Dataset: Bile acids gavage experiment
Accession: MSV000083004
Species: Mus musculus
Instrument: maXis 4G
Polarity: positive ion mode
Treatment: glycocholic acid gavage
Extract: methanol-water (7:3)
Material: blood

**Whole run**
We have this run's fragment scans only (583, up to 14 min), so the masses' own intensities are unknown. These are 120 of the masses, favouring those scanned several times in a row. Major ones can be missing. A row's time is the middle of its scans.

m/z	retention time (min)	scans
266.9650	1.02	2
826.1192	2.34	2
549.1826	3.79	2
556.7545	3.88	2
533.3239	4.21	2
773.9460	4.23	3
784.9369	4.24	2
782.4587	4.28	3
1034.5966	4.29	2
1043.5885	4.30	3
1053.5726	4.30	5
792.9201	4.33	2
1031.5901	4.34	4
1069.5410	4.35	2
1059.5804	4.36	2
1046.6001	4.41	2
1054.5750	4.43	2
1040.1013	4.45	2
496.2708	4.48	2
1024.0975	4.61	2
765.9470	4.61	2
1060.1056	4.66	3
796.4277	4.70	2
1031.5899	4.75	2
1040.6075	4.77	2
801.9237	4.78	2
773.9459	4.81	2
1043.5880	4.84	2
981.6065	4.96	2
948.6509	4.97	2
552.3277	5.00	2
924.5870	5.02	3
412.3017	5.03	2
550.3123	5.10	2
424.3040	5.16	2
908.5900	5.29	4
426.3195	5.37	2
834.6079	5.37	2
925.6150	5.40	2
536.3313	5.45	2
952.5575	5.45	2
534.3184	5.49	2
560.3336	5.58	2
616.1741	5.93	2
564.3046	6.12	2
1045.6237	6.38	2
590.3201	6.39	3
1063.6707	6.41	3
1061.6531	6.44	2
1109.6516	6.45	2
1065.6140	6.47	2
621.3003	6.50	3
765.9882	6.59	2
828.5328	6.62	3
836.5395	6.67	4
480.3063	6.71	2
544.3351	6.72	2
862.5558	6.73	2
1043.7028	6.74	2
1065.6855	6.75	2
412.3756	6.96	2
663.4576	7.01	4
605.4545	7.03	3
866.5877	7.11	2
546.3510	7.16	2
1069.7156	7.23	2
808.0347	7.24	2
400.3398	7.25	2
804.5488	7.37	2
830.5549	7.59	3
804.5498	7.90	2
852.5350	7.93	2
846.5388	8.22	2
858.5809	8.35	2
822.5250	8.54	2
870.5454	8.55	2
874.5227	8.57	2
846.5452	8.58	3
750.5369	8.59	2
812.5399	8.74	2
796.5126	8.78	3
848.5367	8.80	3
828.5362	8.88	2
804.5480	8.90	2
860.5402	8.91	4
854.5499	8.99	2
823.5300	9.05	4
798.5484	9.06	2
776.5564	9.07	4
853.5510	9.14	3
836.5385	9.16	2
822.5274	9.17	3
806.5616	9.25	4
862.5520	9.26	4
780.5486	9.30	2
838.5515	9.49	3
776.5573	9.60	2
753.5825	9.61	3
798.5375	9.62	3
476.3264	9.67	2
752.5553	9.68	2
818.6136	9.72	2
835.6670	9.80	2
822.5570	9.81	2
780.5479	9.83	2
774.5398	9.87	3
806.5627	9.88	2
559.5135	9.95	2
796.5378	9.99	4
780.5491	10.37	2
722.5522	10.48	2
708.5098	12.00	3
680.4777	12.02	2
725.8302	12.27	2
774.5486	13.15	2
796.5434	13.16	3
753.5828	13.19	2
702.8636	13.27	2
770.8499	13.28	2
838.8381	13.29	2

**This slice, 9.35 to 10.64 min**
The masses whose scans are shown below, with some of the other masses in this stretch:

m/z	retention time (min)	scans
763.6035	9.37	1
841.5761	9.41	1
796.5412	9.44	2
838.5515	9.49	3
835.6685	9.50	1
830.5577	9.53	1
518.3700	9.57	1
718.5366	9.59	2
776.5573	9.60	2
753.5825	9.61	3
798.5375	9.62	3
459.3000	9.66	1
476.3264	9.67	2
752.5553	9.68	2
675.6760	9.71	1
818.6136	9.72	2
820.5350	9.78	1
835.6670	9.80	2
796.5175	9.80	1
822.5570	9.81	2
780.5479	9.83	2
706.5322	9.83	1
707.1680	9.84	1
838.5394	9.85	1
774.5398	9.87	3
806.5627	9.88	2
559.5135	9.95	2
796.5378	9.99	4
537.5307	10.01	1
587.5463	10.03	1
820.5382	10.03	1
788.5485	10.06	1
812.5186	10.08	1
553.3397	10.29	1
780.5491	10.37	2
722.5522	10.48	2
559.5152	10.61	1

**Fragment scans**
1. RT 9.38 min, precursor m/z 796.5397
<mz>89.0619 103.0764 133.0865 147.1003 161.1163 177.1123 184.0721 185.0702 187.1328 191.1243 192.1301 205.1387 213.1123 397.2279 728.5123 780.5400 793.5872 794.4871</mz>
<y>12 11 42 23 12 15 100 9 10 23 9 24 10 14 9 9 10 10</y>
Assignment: A weak lead: PC 36:5;O, C44H78NO9P, [M+H]+. A better scan would help confirm this.
Peak assignments: 103.0764 = C5H11O2+; 147.1003 = C7H15O3+; 161.1163 = C8H17O3+; 187.1328 = C10H19O3+; 213.1123 = C11H17O4+

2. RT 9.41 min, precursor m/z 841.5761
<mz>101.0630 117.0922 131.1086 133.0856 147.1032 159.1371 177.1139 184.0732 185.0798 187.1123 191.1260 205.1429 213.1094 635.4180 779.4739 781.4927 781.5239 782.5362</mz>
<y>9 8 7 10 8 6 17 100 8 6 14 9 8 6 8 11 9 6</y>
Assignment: Tentative composition C46H83NO10P+. What was isolated is the M+1 isotope of that ion.

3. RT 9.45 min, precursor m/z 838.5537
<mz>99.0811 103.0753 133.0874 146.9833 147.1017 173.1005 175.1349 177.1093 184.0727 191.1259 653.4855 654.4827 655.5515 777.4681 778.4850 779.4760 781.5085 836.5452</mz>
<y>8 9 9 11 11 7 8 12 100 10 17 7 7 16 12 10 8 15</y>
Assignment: Likely the lipid PC 38:6;O2 (C46H80NO10P, [M+H]+).
Peak assignments: 99.0811 = C6H11O+; 103.0753 = C5H11O2+; 146.9833 = C4H4O4P+; 147.1017 = C7H15O3+

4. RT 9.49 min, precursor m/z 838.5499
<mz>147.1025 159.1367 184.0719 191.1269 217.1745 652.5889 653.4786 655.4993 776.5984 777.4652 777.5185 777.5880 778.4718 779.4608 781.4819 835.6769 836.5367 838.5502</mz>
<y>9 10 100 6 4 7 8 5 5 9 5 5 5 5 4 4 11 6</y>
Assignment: Tentative composition C46H81NO10P+. A better scan would help confirm this.
Peak assignments: 147.1025 = C7H15O3+; 159.1367 = C9H19O2+; 191.1269 = C9H19O4+; 838.5502 = C46H81NO10P+ precursor

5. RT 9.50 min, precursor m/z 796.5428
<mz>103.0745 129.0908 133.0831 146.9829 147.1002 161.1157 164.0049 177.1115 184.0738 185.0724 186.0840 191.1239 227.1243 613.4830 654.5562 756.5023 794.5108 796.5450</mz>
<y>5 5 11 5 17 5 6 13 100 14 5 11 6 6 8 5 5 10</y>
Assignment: Tentative composition C44H79NO9P+.
Peak assignments: 103.0745 = C5H11O2+; 129.0908 = C7H13O2+; 146.9829 = C4H4O4P+; 147.1002 = C7H15O3+; 161.1157 = C8H17O3+; 796.5450 = C44H79NO9P+ precursor

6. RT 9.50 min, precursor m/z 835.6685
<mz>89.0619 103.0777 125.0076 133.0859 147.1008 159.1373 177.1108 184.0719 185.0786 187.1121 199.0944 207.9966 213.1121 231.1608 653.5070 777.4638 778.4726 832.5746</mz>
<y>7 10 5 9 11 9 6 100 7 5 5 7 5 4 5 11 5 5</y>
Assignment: Likely the lipid SM 44:5;O2 (C49H91N2O6P, [M+H]+).
Peak assignments: 147.1008 = C7H15O3+; 159.1373 = C9H19O2+; 187.1121 = C13H15O+

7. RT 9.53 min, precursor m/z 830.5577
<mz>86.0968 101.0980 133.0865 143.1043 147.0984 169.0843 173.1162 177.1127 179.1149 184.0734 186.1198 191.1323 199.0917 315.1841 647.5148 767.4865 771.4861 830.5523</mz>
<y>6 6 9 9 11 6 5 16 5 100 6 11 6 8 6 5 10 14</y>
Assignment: Precursor loses C3H9N to 771.4861. Small ions: 86.0968 C5H12N+.

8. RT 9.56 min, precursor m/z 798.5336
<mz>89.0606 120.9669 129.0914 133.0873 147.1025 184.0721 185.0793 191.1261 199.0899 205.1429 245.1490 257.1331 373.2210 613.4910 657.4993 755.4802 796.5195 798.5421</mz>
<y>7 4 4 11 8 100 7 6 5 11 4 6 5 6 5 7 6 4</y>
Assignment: Tentative composition C45H78NNaO7P+. A better scan would help confirm this.
Peak assignments: 129.0914 = C7H13O2+; 147.1025 = C7H15O3+; 191.1261 = C9H19O4+; 205.1429 = C10H21O4+; 257.1331 = C20H17+; 798.5421 = C45H78NNaO7P+ precursor

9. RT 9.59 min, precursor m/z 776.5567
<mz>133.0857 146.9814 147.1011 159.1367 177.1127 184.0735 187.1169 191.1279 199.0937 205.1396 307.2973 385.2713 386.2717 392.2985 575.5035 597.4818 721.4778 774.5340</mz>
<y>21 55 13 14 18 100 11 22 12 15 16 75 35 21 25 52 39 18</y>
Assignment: Tentative composition C45H79NO7P+. Likely class: Glycerophospholipids.
Peak assignments: 147.1011 = C7H15O3+; 159.1367 = C9H19O2+; 191.1279 = C9H19O4+; 307.2973 = C21H39O+; 575.5035 = C37H67O4+

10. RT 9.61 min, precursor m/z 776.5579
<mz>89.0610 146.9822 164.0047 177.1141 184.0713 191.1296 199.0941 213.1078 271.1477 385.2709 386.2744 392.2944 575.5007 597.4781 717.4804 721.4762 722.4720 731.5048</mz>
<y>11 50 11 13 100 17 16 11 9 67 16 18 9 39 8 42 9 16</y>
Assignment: Tentative composition C45H79NO7P+. Likely class: Glycerophospholipids.
Peak assignments: 271.1477 = C21H19+; 575.5007 = C37H67O4+; 717.4804 = C42H70O7P+ (loss of C3H9N); 731.5048 = C43H72O7P+ (loss of C2H7N)

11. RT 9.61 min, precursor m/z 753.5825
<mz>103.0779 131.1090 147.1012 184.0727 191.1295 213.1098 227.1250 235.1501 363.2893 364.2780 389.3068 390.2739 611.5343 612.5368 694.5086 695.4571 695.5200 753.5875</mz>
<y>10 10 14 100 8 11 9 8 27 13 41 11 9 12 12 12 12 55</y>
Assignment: Tentative composition C41H83N2NaO6P+. This ion alone may not settle the call.
Peak assignments: 147.1012 = C7H15O3+; 694.5086 = C38H74NNaO6P+ (loss of C3H9N); 753.5875 = C41H83N2NaO6P+ precursor

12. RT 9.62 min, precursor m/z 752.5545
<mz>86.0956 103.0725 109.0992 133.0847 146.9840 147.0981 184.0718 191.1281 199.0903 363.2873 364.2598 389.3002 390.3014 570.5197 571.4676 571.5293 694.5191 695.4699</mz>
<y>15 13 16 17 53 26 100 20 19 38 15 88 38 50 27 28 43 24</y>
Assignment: Tentative composition C43H79NO7P+. Likely class: Glycerophospholipids.
Peak assignments: 86.0956 = C5H12N+; 146.9840 = C4H4O4P+; 191.1281 = C9H19O4+; 363.2873 = C23H39O3+; 364.2598 = C18H39NO4P+; 694.5191 = C40H73NO6P+ (loss of C3H6O)

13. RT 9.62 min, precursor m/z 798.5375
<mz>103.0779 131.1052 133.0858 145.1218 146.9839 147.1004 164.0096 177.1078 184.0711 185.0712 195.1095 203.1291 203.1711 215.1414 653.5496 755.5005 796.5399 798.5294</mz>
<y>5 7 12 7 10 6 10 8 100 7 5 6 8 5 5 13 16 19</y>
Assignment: Tentative composition C45H78NNaO7P+. A better scan would help confirm this.
Peak assignments: 131.1052 = C7H15O2+; 145.1218 = C8H17O2+; 146.9839 = C4H4O4P+; 147.1004 = C7H15O3+; 203.1291 = C10H19O4+; 755.5005 = C43H73NaO7P+ (loss of C2H5N)

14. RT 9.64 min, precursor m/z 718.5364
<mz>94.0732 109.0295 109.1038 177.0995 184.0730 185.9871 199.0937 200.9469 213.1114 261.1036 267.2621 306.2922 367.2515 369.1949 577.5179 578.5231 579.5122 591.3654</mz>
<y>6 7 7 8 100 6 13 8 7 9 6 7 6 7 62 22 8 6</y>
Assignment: Ion formula C39H77NO8P+; adduct and structure open.
Peak assignments: 109.0295 = C6H5O2+; 213.1114 = C11H17O4+; 577.5179 = C37H69O4+; 579.5122 = C33H72O5P+

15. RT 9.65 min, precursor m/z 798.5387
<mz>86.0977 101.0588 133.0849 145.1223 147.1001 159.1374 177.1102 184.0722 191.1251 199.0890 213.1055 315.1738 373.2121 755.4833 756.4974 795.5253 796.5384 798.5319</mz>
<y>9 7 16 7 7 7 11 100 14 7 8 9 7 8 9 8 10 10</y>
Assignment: Tentative composition C45H78NNaO7P+. A better scan would help confirm this.
Peak assignments: 86.0977 = C5H12N+; 101.0588 = C5H9O2+; 145.1223 = C8H17O2+; 147.1001 = C7H15O3+; 159.1374 = C9H19O2+; 756.4974 = C42H72NNaO7P+ (loss of C3H6); 798.5319 = C45H78NNaO7P+ precursor

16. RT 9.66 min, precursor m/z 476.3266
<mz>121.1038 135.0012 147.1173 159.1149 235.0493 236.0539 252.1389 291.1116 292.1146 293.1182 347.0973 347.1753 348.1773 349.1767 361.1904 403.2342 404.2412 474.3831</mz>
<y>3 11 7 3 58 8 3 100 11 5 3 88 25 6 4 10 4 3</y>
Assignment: Tentatively bis(2,4-ditert-butylphenyl) hydrogen phosphite, CC(C)(C)c1ccc(OP(O)Oc2ccc(C(C)(C)C)cc2C(C)(C)C)c(C(C)(C)C)c1 (C28H43O3P, [M+NH4]+). Likely class: Benzene and substituted derivatives.
Peak assignments: 147.1173 = C11H15+; 291.1116 = C16H20O3P+; 347.1753 = C20H28O3P+
Structure candidates for C28H43O3P [M+NH4]+, most likely first: bis(2,4-ditert-butylphenyl) hydrogen phosphite, CC(C)(C)c1ccc(OP(O)Oc2ccc(C(C)(C)C)cc2C(C)(C)C)c(C(C)(C)C)c1: 0.56; something else: 0.44

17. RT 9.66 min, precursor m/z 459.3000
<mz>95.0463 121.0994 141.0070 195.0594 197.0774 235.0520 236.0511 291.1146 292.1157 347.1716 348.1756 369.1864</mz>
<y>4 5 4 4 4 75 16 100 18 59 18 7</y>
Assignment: Elutes with scan 16, and together they fit one molecule, C28H43O3P, as [M+NH4]+ there and [M+H]+ here. That would make the ion C28H44O3P+.
Peak assignments: 291.1146 = C16H20O3P+

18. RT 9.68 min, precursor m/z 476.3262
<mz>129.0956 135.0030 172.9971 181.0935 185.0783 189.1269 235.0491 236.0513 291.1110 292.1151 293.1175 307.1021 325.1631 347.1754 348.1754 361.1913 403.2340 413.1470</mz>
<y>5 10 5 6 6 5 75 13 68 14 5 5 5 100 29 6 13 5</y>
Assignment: Ion formula C28H47NO3P+; adduct and structure open. A better scan would help confirm this. Much of the strong signal is not assigned to this ion.

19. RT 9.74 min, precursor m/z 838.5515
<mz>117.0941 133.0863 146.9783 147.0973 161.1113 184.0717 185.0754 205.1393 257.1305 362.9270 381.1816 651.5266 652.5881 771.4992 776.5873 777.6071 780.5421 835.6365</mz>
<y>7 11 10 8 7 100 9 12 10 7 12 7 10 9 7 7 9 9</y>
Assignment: Tentative composition C46H81NO10P+. A better scan would help confirm this.
Peak assignments: 771.4992 = C45H72O8P+

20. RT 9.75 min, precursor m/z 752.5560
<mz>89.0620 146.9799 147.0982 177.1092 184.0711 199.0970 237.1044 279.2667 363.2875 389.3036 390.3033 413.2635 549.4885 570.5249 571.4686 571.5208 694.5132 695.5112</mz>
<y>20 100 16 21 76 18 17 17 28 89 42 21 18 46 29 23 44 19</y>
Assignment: Tentative composition C43H79NO7P+. Likely class: Glycerophospholipids.
Peak assignments: 199.0970 = C10H15O4+; 279.2667 = C19H35O+; 363.2875 = C23H39O3+; 389.3036 = C25H41O3+; 413.2635 = C19H42O7P+; 549.4885 = C35H65O4+; 570.5249 = C38H68NO2+; 571.4686 = C37H63O4+; 694.5132 = C40H73NO6P+ (loss of C3H6O)

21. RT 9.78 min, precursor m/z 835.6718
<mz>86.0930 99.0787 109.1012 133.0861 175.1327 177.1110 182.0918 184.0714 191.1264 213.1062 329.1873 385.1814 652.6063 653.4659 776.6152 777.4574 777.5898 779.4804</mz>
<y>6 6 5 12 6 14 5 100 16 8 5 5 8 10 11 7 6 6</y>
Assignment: Tentative composition C49H92N2O6P+. A better scan would help confirm this.

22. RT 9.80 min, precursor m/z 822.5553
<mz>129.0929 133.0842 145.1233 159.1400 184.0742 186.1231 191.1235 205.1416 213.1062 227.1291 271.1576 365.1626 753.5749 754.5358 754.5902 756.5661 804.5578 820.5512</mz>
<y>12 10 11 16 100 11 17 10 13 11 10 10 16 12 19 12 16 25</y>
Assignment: A weak lead: PC 38:6;O, C46H80NO9P, [M+H]+. A better scan would help confirm this.
Peak assignments: 145.1233 = C8H17O2+; 205.1416 = C10H21O4+; 227.1291 = C12H19O4+; 754.5358 = C42H77NO8P+ (loss of C4H4O); 804.5578 = C46H79NO8P+ (loss of H2O)

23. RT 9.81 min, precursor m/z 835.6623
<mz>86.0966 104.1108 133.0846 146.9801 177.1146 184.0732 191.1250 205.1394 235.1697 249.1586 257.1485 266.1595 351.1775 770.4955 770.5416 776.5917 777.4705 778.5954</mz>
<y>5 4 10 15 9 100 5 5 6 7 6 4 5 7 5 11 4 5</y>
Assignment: Ion C49H92N2O6P+, likely [M+H]+ of C49H91N2O6P; structure open.
Peak assignments: 86.0966 = C5H12N+; 235.1697 = C15H23O2+; 249.1586 = C14H21N2O2+; 776.5917 = C46H83NO6P+ (loss of C3H9N)

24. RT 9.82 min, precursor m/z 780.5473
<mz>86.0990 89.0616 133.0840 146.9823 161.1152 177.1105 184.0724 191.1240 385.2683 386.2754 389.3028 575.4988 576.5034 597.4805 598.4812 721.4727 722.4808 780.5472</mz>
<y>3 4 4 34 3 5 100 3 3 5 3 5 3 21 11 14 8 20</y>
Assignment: Tentative composition C42H80NNaO8P+. Likely class: Glycerophospholipids.
Peak assignments: 146.9823 = C2H5NaO4P+; 721.4727 = C39H71NaO8P+ (loss of C3H9N); 780.5472 = C42H80NNaO8P+ precursor

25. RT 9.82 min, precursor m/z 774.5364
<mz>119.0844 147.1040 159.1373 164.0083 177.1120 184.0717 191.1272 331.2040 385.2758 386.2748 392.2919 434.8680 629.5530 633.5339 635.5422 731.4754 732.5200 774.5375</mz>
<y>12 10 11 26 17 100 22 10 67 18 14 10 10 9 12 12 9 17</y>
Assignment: Tentative composition C45H77NO7P+. A better scan would help confirm this.
Peak assignments: 119.0844 = C9H11+; 159.1373 = C9H19O2+; 191.1272 = C9H19O4+; 629.5530 = C41H73O4+; 633.5339 = C40H74O3P+; 635.5422 = C43H71O3+; 774.5375 = C45H77NO7P+ precursor

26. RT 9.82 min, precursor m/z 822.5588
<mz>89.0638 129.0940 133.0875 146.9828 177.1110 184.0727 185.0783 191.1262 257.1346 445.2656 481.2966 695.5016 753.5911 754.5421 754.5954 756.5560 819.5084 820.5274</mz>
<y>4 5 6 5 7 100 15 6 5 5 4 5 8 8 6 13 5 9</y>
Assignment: Ion C46H81NO9P+, likely [M+H]+ of C46H80NO9P; structure open.
Peak assignments: 146.9828 = C4H4O4P+; 191.1262 = C9H19O4+; 695.5016 = C40H72O7P+; 754.5421 = C42H77NO8P+ (loss of C4H4O); 756.5560 = C42H79NO8P+ (loss of C4H2O)

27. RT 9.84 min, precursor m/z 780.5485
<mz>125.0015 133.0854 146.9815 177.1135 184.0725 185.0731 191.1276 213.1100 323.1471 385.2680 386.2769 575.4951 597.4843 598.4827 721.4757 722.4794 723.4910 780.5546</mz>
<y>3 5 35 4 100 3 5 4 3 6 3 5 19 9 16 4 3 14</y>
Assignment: Tentative composition C42H80NNaO8P+. Likely class: Glycerophospholipids.
Peak assignments: 146.9815 = C2H5NaO4P+; 191.1276 = C9H19O4+; 721.4757 = C39H71NaO8P+ (loss of C3H9N); 780.5546 = C42H80NNaO8P+ precursor

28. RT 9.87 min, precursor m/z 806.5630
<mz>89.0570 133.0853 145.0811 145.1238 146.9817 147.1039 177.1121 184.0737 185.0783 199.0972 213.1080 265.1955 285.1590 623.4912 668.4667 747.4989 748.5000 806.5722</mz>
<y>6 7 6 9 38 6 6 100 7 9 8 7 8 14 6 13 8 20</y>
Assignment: Likely the lipid PC 38:6 (C46H80NO8P, [M+H]+).
Peak assignments: 199.0972 = C10H15O4+; 265.1955 = C20H25+; 285.1590 = C15H26O3P+; 668.4667 = C37H67NO7P+; 747.4989 = C43H72O8P+ (loss of C3H9N); 806.5722 = C46H81NO8P+ precursor

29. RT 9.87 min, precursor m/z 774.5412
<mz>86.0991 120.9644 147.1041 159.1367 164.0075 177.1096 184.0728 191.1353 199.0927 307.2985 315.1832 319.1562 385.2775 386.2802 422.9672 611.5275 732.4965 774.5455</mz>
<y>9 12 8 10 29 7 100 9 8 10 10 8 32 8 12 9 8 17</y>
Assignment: Tentative composition C45H77NO7P+. Likely class: Glycerophospholipids.
Peak assignments: 159.1367 = C9H19O2+; 307.2985 = C21H39O+; 732.4965 = C42H71NO7P+ (loss of C3H6); 774.5455 = C45H77NO7P+ precursor

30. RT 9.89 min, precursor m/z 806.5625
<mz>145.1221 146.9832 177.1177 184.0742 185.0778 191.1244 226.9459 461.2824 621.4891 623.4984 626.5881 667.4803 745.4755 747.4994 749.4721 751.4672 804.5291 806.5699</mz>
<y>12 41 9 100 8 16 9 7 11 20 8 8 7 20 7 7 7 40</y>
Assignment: Ion C46H81NO8P+, likely [M+H]+ of C46H80NO8P; structure open. Likely class: Glycerophospholipids.
Peak assignments: 145.1221 = C8H17O2+; 146.9832 = C4H4O4P+; 461.2824 = C27H42O4P+; 626.5881 = C42H76NO2+; 747.4994 = C43H72O8P+ (loss of C3H9N); 806.5699 = C46H81NO8P+ precursor

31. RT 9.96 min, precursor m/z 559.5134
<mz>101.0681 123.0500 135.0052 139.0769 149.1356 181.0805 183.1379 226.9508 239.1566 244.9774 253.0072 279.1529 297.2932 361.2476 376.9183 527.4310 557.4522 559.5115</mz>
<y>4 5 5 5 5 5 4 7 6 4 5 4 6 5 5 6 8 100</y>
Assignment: Ion formula C34H68N2NaO2+; adduct and structure open. This ion alone may not settle the call.

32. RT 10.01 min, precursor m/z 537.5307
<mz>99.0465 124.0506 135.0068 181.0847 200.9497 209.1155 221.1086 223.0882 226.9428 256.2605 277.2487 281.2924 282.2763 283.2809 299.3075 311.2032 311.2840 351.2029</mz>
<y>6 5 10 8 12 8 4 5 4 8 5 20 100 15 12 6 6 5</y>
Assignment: Ion formula C34H69N2O2+; adduct and structure open. A better scan would help confirm this. Much of the strong signal is not assigned to this ion.

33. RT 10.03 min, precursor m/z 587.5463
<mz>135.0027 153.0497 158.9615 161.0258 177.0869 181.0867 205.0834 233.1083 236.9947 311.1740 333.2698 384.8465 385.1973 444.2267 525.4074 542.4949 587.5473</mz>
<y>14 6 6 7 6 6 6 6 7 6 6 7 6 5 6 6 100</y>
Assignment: Tentative composition C36H72N2NaO2+. This ion alone may not settle the call.

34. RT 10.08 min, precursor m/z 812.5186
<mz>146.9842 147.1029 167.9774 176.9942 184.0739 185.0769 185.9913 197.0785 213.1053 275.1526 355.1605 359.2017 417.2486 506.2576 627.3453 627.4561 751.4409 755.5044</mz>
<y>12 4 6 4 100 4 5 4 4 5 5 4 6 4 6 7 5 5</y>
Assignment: Tentative composition C47H75NO8P+.
Peak assignments: 146.9842 = C4H4O4P+; 176.9942 = C5H6O5P+; 627.3453 = C36H52O7P+; 755.5044 = C45H72O7P+ (loss of C2H3NO)
Structure candidates for C47H74NO8P [M+H]+, most likely first: CCCCCCCCCCCCCCCC(=O)OCC(COP(=O)([O-])OCC[N+](C)(C)C)OC(=O)CCCCCCCCc1ccc2cc3ccccc3cc2c1: 0.15; something else: 0.85

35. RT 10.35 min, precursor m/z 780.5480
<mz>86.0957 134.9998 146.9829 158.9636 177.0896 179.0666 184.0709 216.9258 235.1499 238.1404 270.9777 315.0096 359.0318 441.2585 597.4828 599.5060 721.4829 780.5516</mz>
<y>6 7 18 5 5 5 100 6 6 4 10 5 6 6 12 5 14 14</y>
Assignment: Tentative composition C44H79NO8P+.

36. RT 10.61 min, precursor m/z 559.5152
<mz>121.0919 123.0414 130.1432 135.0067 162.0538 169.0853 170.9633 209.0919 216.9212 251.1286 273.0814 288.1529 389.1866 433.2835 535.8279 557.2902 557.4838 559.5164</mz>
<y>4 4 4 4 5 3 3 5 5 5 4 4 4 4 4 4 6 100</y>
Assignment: Ion formula C34H68N2NaO2+; adduct and structure open. This ion alone may not settle the call.

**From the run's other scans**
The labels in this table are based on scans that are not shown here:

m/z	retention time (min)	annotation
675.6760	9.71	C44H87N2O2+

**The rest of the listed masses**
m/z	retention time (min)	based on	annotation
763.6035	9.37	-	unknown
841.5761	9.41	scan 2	perhaps an isotope peak of C46H83NO10P+
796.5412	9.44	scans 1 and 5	tentatively PC 36:5;O, C44H78NO9P [M+H]+
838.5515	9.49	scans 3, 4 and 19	likely PC 38:6;O2, C46H80NO10P [M+H]+
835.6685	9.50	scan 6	likely SM 44:5;O2, C49H91N2O6P [M+H]+
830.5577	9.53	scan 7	unknown
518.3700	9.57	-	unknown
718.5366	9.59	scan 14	C39H77NO8P+
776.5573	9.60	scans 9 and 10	tentatively C45H79NO7P+
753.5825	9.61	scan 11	tentatively C41H83N2NaO6P+
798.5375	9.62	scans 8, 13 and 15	tentatively C45H78NNaO7P+
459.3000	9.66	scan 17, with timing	probably [M+H]+ of the molecule that gives 476.3264 (C28H43O3P), usually a lab contaminant
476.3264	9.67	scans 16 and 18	tentatively bis(2,4-ditert-butylphenyl) hydrogen phosphite, C28H43O3P [M+NH4]+, usually a lab contaminant
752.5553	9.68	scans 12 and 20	tentatively C43H79NO7P+
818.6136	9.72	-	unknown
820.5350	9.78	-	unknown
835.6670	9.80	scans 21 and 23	probably C49H91N2O6P [M+H]+
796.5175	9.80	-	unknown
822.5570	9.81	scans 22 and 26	tentatively PC 38:6;O, C46H80NO9P [M+H]+
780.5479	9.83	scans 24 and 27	tentatively C42H80NNaO8P+
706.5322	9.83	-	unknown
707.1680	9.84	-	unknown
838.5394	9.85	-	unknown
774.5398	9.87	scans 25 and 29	tentatively C45H77NO7P+
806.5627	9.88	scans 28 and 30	likely PC 38:6, C46H80NO8P [M+H]+
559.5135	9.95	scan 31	probably C34H68N2NaO2+
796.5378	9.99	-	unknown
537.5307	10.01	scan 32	probably C34H69N2O2+ (the spectrum may be mixed)
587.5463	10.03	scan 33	tentatively C36H72N2NaO2+
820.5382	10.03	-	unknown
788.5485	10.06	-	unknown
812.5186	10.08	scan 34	tentatively C47H75NO8P+
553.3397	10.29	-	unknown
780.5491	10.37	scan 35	tentatively C44H79NO8P+
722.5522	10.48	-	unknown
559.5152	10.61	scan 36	probably C34H68N2NaO2+

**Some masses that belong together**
- At 9.67 min, 2 masses probably come from one molecule, tentatively bis(2,4-ditert-butylphenyl) hydrogen phosphite (C28H43O3P), usually a lab contaminant: 476.3264 [M+NH4]+ and 459.3000 [M+H]+.